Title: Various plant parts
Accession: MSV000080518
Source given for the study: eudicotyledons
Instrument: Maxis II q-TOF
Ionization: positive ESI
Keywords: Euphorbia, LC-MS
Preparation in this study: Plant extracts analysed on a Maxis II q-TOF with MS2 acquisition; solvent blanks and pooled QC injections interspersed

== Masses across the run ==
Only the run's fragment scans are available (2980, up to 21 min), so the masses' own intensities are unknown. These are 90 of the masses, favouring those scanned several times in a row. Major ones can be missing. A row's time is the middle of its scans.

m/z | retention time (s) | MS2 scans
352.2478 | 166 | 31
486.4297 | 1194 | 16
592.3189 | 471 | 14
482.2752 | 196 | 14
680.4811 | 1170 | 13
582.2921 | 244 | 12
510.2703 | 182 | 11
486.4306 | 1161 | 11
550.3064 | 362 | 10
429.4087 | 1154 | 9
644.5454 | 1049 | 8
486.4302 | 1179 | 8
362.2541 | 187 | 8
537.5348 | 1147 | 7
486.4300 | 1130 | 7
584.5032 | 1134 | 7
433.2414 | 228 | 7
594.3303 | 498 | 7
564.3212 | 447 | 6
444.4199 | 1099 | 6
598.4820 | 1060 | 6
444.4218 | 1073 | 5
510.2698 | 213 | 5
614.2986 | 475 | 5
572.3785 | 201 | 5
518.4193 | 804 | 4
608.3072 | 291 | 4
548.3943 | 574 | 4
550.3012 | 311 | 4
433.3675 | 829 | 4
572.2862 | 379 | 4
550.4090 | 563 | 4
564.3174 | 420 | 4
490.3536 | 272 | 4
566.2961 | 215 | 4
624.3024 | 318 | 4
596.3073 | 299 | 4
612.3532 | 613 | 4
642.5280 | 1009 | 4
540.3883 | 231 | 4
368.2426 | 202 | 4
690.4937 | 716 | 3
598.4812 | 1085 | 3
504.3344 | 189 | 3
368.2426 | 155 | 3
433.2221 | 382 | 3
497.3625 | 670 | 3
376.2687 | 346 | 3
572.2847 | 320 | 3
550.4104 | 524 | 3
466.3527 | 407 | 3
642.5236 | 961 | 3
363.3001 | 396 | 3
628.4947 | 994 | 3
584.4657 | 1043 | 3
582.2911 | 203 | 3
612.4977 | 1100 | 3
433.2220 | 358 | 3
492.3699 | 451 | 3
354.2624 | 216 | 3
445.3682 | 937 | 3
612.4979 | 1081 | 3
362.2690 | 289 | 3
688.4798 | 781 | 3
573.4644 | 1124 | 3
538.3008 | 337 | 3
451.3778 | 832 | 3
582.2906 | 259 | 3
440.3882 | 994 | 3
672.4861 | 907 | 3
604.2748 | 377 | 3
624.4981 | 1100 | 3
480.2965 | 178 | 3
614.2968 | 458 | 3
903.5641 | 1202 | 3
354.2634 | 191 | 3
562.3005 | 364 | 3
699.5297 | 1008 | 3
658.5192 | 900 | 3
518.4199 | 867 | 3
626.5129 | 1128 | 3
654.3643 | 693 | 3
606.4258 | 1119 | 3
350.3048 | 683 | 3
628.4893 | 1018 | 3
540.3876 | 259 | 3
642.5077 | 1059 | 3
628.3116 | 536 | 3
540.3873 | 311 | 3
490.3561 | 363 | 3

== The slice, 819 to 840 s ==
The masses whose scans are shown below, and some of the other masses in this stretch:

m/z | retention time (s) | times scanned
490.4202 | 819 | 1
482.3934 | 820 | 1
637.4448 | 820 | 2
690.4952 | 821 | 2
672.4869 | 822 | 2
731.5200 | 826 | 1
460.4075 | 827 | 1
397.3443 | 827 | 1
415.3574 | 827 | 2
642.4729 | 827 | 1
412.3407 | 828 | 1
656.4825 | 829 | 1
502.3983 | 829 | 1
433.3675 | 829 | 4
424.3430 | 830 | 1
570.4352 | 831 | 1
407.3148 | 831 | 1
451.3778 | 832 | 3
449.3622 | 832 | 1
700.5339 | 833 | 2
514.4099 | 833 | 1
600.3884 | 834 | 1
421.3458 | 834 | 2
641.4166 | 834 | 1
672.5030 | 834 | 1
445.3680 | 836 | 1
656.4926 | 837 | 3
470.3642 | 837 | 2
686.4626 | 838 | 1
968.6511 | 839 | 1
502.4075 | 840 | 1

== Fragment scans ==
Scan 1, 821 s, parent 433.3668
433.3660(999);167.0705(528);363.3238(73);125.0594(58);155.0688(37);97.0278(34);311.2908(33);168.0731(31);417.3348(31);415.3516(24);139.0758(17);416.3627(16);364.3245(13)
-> Ion formula probably C28H49O3+. Confidence 0.55.
Fragment ions: m/z 433.3660 C28H49O3+ precursor; m/z 417.3348 C27H45O3+ (loss of CH4); m/z 415.3516 C28H47O2+ (loss of H2O); m/z 363.3238 C24H43O2+ (loss of C4H6O); m/z 311.2908 C20H39O2+; m/z 167.0705 C9H11O3+; m/z 155.0688 C8H11O3+; m/z 125.0594 C7H9O2+; m/z 97.0278 C5H5O2+
Structure candidates for C28H48O3 [M+H]+, most likely first: Cc1c(C)c2c(c(O)c1O)CCC(C)(CCCC(C)CCCC(C)CCCC(C)C)O2 0.13; CC1=C(C)C2(O)OC(C)(CCCC(C)CCCC(C)CCCC(C)C)CCC2=CC1=O 0.04; COc1cc2c(c(C)c1O)OC(C)(CCCC(C)CCCC(C)CCCC(C)C)CC2 0.03; other 0.80

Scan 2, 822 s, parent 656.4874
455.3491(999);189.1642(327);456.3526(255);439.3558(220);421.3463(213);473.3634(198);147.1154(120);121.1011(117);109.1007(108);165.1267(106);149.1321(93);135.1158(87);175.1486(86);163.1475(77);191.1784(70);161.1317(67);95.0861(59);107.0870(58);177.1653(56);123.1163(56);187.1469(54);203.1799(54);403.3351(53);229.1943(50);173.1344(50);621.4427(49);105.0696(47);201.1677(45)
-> Likely formula C40H62O6 ([M+NH4]+, ion C40H66NO6+). Confidence 0.84. Likely class: Prenol lipids.
Fragment ions: m/z 621.4427 C40H61O5+ (loss of H2O + NH3); m/z 473.3634 C30H49O4+; m/z 455.3491 C30H47O3+; m/z 439.3558 C30H47O2+; m/z 421.3463 C30H45O+; m/z 403.3351 C30H43+; m/z 229.1943 C17H25+; m/z 187.1469 C14H19+; m/z 177.1653 C13H21+; m/z 175.1486 C13H19+; m/z 165.1267 C11H17O+; m/z 147.1154 C11H15+; m/z 109.1007 C8H13+; m/z 107.0870 C8H11+; m/z 105.0696 C8H9+; m/z 95.0861 C7H11+

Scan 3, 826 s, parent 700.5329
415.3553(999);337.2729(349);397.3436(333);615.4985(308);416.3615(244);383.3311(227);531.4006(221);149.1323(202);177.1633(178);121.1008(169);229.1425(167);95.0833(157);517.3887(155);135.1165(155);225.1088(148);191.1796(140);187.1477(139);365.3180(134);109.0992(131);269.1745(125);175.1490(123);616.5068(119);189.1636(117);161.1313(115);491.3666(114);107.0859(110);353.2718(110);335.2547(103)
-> By mass alone: 107.0859 C8H11+. Formula candidates: C46H70NO4+ 0.10. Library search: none.

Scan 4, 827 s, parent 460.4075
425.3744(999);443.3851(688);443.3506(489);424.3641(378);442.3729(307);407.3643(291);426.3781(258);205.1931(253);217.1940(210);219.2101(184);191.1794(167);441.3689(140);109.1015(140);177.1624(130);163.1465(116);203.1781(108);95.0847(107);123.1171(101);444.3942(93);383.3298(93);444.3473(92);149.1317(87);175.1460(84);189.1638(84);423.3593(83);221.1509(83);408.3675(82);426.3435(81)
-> Ion formula probably C30H52NO2+. The selected precursor is its M+2 isotope peak.

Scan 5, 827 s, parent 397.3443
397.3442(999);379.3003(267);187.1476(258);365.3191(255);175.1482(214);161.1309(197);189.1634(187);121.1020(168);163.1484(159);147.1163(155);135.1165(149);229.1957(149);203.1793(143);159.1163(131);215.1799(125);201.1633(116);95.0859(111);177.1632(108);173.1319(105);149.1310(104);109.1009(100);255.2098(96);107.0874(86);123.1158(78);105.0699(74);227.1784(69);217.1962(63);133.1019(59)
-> Ion formula C28H45O+; adduct and structure open. Confidence 0.99.
Fragment ions: m/z 397.3442 C28H45O+ precursor; m/z 365.3191 C27H41+ (loss of CH4O); m/z 255.2098 C19H27+; m/z 229.1957 C17H25+; m/z 227.1784 C17H23+; m/z 217.1962 C16H25+; m/z 215.1799 C16H23+; m/z 201.1633 C15H21+; m/z 187.1476 C14H19+; m/z 177.1632 C13H21+; m/z 175.1482 C13H19+; m/z 173.1319 C13H17+; m/z 159.1163 C12H15+; m/z 147.1163 C11H15+; m/z 133.1019 C10H13+; m/z 109.1009 C8H13+; m/z 105.0699 C8H9+; m/z 95.0859 C7H11+

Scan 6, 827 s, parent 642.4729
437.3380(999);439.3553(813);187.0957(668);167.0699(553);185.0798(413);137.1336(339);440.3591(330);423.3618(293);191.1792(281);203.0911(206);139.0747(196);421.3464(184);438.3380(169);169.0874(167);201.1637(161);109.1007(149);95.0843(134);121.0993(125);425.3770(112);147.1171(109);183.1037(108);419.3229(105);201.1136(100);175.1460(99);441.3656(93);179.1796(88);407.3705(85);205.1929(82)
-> By mass alone: 137.1336 C10H17+. Formula candidates: C39H64NO6+ 0.29. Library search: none.

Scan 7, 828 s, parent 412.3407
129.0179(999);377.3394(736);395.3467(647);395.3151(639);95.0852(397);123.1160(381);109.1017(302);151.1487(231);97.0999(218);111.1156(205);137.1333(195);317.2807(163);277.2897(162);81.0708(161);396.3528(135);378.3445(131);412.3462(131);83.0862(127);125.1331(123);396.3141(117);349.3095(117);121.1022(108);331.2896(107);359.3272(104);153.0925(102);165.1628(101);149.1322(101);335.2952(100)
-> Likely formula C24H42O4 ([M+NH4]+, ion C24H46NO4+). Confidence 0.80.
Fragment ions: m/z 412.3462 C24H46NO4+ precursor; m/z 396.3141 C23H42NO4+ (loss of CH4); m/z 395.3151 C24H43O4+ (loss of NH3); m/z 349.3095 C23H41O2+ (loss of CH5NO2); m/z 335.2952 C22H39O2+ (loss of C2H7NO2); m/z 317.2807 C22H37O+; m/z 277.2897 C20H37+; m/z 165.1628 C12H21+; m/z 153.0925 C9H13O2+; m/z 151.1487 C11H19+; m/z 137.1333 C10H17+; m/z 129.0179 C5H5O4+; m/z 125.1331 C9H17+; m/z 111.1156 C8H15+; m/z 109.1017 C8H13+; m/z 97.0999 C7H13+; m/z 95.0852 C7H11+; m/z 83.0862 C6H11+; m/z 81.0708 C6H9+

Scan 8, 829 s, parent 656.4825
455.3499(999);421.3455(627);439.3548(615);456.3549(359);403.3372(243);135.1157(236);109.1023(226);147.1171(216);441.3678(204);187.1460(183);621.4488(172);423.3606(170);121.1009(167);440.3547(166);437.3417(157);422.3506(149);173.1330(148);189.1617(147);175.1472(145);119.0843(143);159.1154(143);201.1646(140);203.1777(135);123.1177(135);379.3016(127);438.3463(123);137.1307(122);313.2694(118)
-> Likely formula C40H62O6 ([M+NH4]+, ion C40H66NO6+). This scan alone may not settle the call. Confidence 0.72.
Fragment ions: m/z 621.4488 C40H61O5+ (loss of H2O + NH3); m/z 455.3499 C30H47O3+; m/z 441.3678 C30H49O2+; m/z 440.3547 C29H46NO2+; m/z 439.3548 C30H47O2+; m/z 437.3417 C30H45O2+; m/z 423.3606 C30H47O+; m/z 421.3455 C30H45O+; m/z 313.2694 C19H37O3+; m/z 201.1646 C15H21+; m/z 187.1460 C14H19+; m/z 175.1472 C13H19+; m/z 173.1330 C13H17+; m/z 159.1154 C12H15+; m/z 147.1171 C11H15+; m/z 137.1307 C10H17+; m/z 119.0843 C9H11+; m/z 109.1023 C8H13+

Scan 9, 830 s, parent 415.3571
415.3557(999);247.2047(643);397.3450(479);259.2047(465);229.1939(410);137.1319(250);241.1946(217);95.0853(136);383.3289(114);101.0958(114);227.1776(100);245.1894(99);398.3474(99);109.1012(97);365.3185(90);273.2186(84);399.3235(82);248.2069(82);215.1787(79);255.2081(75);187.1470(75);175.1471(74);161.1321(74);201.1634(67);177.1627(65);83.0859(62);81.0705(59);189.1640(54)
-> Ion formula C28H47O2+; adduct and structure open. Confidence 1.00.
Fragment ions: m/z 415.3557 C28H47O2+ precursor; m/z 399.3235 C27H43O2+ (loss of CH4); m/z 397.3450 C28H45O+ (loss of H2O); m/z 383.3289 C27H43O+ (loss of CH4O); m/z 365.3185 C27H41+; m/z 273.2186 C19H29O+; m/z 259.2047 C18H27O+; m/z 255.2081 C19H27+; m/z 247.2047 C17H27O+; m/z 245.1894 C17H25O+; m/z 241.1946 C18H25+; m/z 229.1939 C17H25+; m/z 227.1776 C17H23+; m/z 215.1787 C16H23+; m/z 201.1634 C15H21+; m/z 187.1470 C14H19+; m/z 177.1627 C13H21+; m/z 175.1471 C13H19+; m/z 137.1319 C10H17+; m/z 109.1012 C8H13+; m/z 101.0958 C6H13O+; m/z 95.0853 C7H11+; m/z 83.0859 C6H11+; m/z 81.0705 C6H9+

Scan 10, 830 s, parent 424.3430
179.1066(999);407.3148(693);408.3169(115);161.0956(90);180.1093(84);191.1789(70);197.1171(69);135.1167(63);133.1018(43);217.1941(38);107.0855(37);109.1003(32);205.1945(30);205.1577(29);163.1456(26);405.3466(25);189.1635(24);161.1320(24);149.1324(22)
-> Likely formula C25H42O4 ([M+NH4]+, ion C25H46NO4+). Confidence 0.84.
Fragment ions: m/z 407.3148 C25H43O4+ (loss of NH3); m/z 197.1171 C11H17O3+; m/z 179.1066 C11H15O2+; m/z 161.0956 C11H13O+; m/z 133.1018 C10H13+

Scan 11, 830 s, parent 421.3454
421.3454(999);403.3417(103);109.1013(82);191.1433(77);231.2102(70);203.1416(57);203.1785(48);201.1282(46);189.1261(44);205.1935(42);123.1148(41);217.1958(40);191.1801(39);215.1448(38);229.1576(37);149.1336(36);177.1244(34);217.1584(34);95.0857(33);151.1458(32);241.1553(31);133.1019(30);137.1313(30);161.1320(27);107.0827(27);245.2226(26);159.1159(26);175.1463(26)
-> Ion formula C30H45O+; adduct and structure open. This scan alone may not settle the call. Confidence 0.98.
Fragment ions: m/z 421.3454 C30H45O+ precursor; m/z 241.1553 C17H21O+; m/z 231.2102 C17H27+; m/z 229.1576 C16H21O+; m/z 217.1958 C16H25+; m/z 217.1584 C15H21O+; m/z 215.1448 C15H19O+; m/z 205.1935 C15H25+; m/z 203.1416 C14H19O+; m/z 201.1282 C14H17O+; m/z 191.1433 C13H19O+; m/z 189.1261 C13H17O+; m/z 175.1463 C13H19+; m/z 159.1159 C12H15+; m/z 137.1313 C10H17+; m/z 133.1019 C10H13+; m/z 109.1013 C8H13+; m/z 95.0857 C7H11+

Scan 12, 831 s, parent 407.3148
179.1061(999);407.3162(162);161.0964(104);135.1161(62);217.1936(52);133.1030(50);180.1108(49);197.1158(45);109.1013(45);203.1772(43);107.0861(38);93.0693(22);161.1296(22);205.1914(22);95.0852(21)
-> Comes out with scan 10, and together they fit one molecule, C25H42O4, as [M+NH4]+ there and [M+H]+ here. So this ion is probably C25H43O4+.
Fragment ions: m/z 407.3162 C25H43O4+ precursor; m/z 217.1936 C16H25+; m/z 197.1158 C11H17O3+; m/z 179.1061 C11H15O2+; m/z 161.0964 C11H13O+; m/z 109.1013 C8H13+
Structure candidates for C25H42O4 [M+H]+, most likely first: CCCCCCCCCCCCCC(=O)OC1CC(C)(C)C2=CC(=O)OC2(C)C1 (in silico) 0.21; other 0.79

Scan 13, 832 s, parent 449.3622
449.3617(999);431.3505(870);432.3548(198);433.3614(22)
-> Formula C28H48O4 ([M+H]+), rings plus double bonds: 5. No structure assigned.
Fragment ions: m/z 449.3617 C28H49O4+ precursor; m/z 431.3505 C28H47O3+ (loss of H2O)

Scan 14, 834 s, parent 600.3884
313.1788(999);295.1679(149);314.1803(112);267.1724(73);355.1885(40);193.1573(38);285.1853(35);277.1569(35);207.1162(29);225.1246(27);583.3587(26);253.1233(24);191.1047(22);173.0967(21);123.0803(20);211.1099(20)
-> Ion formula probably C35H54NO7+. This ion alone may not settle the call. Confidence 0.72.
Fragment ions: m/z 313.1788 C20H25O3+; m/z 295.1679 C20H23O2+; m/z 267.1724 C19H23O+

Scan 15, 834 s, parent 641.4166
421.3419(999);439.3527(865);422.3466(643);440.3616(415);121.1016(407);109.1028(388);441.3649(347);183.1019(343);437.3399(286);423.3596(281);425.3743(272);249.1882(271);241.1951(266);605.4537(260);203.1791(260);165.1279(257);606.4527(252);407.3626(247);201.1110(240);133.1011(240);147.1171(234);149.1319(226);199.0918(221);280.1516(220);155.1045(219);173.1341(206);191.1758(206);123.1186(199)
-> By mass alone: 109.1028 C8H13+. No formula scored well. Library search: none.

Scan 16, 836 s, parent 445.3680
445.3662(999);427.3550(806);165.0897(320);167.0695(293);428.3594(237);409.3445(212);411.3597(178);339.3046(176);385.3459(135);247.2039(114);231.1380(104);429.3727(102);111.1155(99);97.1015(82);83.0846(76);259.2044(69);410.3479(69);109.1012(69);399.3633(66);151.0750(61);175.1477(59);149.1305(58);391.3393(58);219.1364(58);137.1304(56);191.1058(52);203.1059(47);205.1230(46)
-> Ion formula C29H49O3+; adduct and structure open. Confidence 0.95.
Fragment ions: m/z 445.3662 C29H49O3+ precursor; m/z 427.3550 C29H47O2+ (loss of H2O); m/z 409.3445 C29H45O+ (loss of 2 H2O); m/z 399.3633 C28H47O+ (loss of CH2O2); m/z 391.3393 C29H43+ (loss of 3 H2O); m/z 385.3459 C27H45O+ (loss of C2H4O2); m/z 339.3046 C25H39+; m/z 259.2044 C18H27O+; m/z 247.2039 C17H27O+; m/z 231.1380 C15H19O2+; m/z 219.1364 C14H19O2+; m/z 205.1230 C13H17O2+; m/z 203.1059 C13H15O2+; m/z 191.1058 C12H15O2+; m/z 175.1477 C13H19+; m/z 167.0695 C9H11O3+; m/z 165.0897 C10H13O2+; m/z 151.0750 C9H11O2+; m/z 137.1304 C10H17+; m/z 111.1155 C8H15+; m/z 109.1012 C8H13+; m/z 97.1015 C7H13+; m/z 83.0846 C6H11+
Structure candidates for C29H48O3 [M+H]+, most likely first: CCC(CCC(C)C1CCC2C1(C)CCC1C23C=CC2(CC(O)CCC12C)OO3)C(C)C 0.08; CC(=CCC1=C(C)C(=O)C2(C)OC2(C)C1=O)CCCC(C)CCCC(C)CCCC(C)C 0.07; other 0.85

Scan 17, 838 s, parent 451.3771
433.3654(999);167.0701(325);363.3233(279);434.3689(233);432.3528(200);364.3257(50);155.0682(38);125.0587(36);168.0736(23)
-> Likely formula C28H50O4 ([M+H]+, ion C28H51O4+). Confidence 0.80.
Fragment ions: m/z 433.3654 C28H49O3+ (loss of H2O); m/z 363.3233 C24H43O2+ (loss of C4H8O2); m/z 167.0701 C9H11O3+

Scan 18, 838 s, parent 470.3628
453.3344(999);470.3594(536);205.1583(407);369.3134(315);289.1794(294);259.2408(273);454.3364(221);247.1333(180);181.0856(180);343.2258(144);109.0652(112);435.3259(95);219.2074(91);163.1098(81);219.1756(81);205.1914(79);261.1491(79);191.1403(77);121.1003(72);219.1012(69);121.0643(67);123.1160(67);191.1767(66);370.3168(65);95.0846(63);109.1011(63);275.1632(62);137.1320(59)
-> Mass differences fit NH3 to 453.3344. Formula candidates: C25H48N3O5+ 0.20; C28H49NNaO3+ 0.10. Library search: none.

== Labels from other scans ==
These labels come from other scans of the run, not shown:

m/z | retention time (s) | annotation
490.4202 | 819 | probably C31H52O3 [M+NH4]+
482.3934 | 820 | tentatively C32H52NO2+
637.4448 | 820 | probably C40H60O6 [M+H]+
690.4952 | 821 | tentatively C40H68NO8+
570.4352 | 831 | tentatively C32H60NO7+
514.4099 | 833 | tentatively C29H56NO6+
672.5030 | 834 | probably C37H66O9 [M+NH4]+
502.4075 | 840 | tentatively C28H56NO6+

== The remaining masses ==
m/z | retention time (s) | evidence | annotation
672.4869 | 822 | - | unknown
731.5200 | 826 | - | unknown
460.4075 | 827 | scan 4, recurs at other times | perhaps an isotope peak of C30H52NO2+ (perhaps background, or a peak's tail)
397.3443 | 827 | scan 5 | C28H45O+
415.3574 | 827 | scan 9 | C28H47O2+
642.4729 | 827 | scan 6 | unknown
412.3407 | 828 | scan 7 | probably C24H42O4 [M+NH4]+
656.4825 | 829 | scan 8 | probably C40H62O6 [M+NH4]+
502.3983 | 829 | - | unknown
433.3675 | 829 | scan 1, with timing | probably [M+H-H2O]+ of the molecule that gives 451.3778 (C28H50O4)
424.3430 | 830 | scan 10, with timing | probably [M+NH4]+ of the molecule that gives 407.3148 (C25H42O4)
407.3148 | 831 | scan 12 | probably C25H42O4 [M+H]+
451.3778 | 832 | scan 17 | probably C28H50O4 [M+H]+
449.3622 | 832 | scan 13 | probably C28H48O4 [M+H]+
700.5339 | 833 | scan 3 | unknown
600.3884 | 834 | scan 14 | tentatively C35H54NO7+
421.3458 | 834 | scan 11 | probably C30H45O+
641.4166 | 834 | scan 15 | unknown
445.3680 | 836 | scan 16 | C29H49O3+
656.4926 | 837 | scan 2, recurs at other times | probably C40H62O6 [M+NH4]+ (perhaps background, or a peak's tail)
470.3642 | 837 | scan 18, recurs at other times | unknown (perhaps background, or a peak's tail)
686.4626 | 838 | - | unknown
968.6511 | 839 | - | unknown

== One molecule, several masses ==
- At 831 s, 2 masses probably come from one molecule, C25H42O4: 407.3148 [M+H]+ and 424.3430 [M+NH4]+.
- At 832 s, 2 masses probably come from one molecule, C28H50O4: 451.3778 [M+H]+ and 433.3675 [M+H-H2O]+.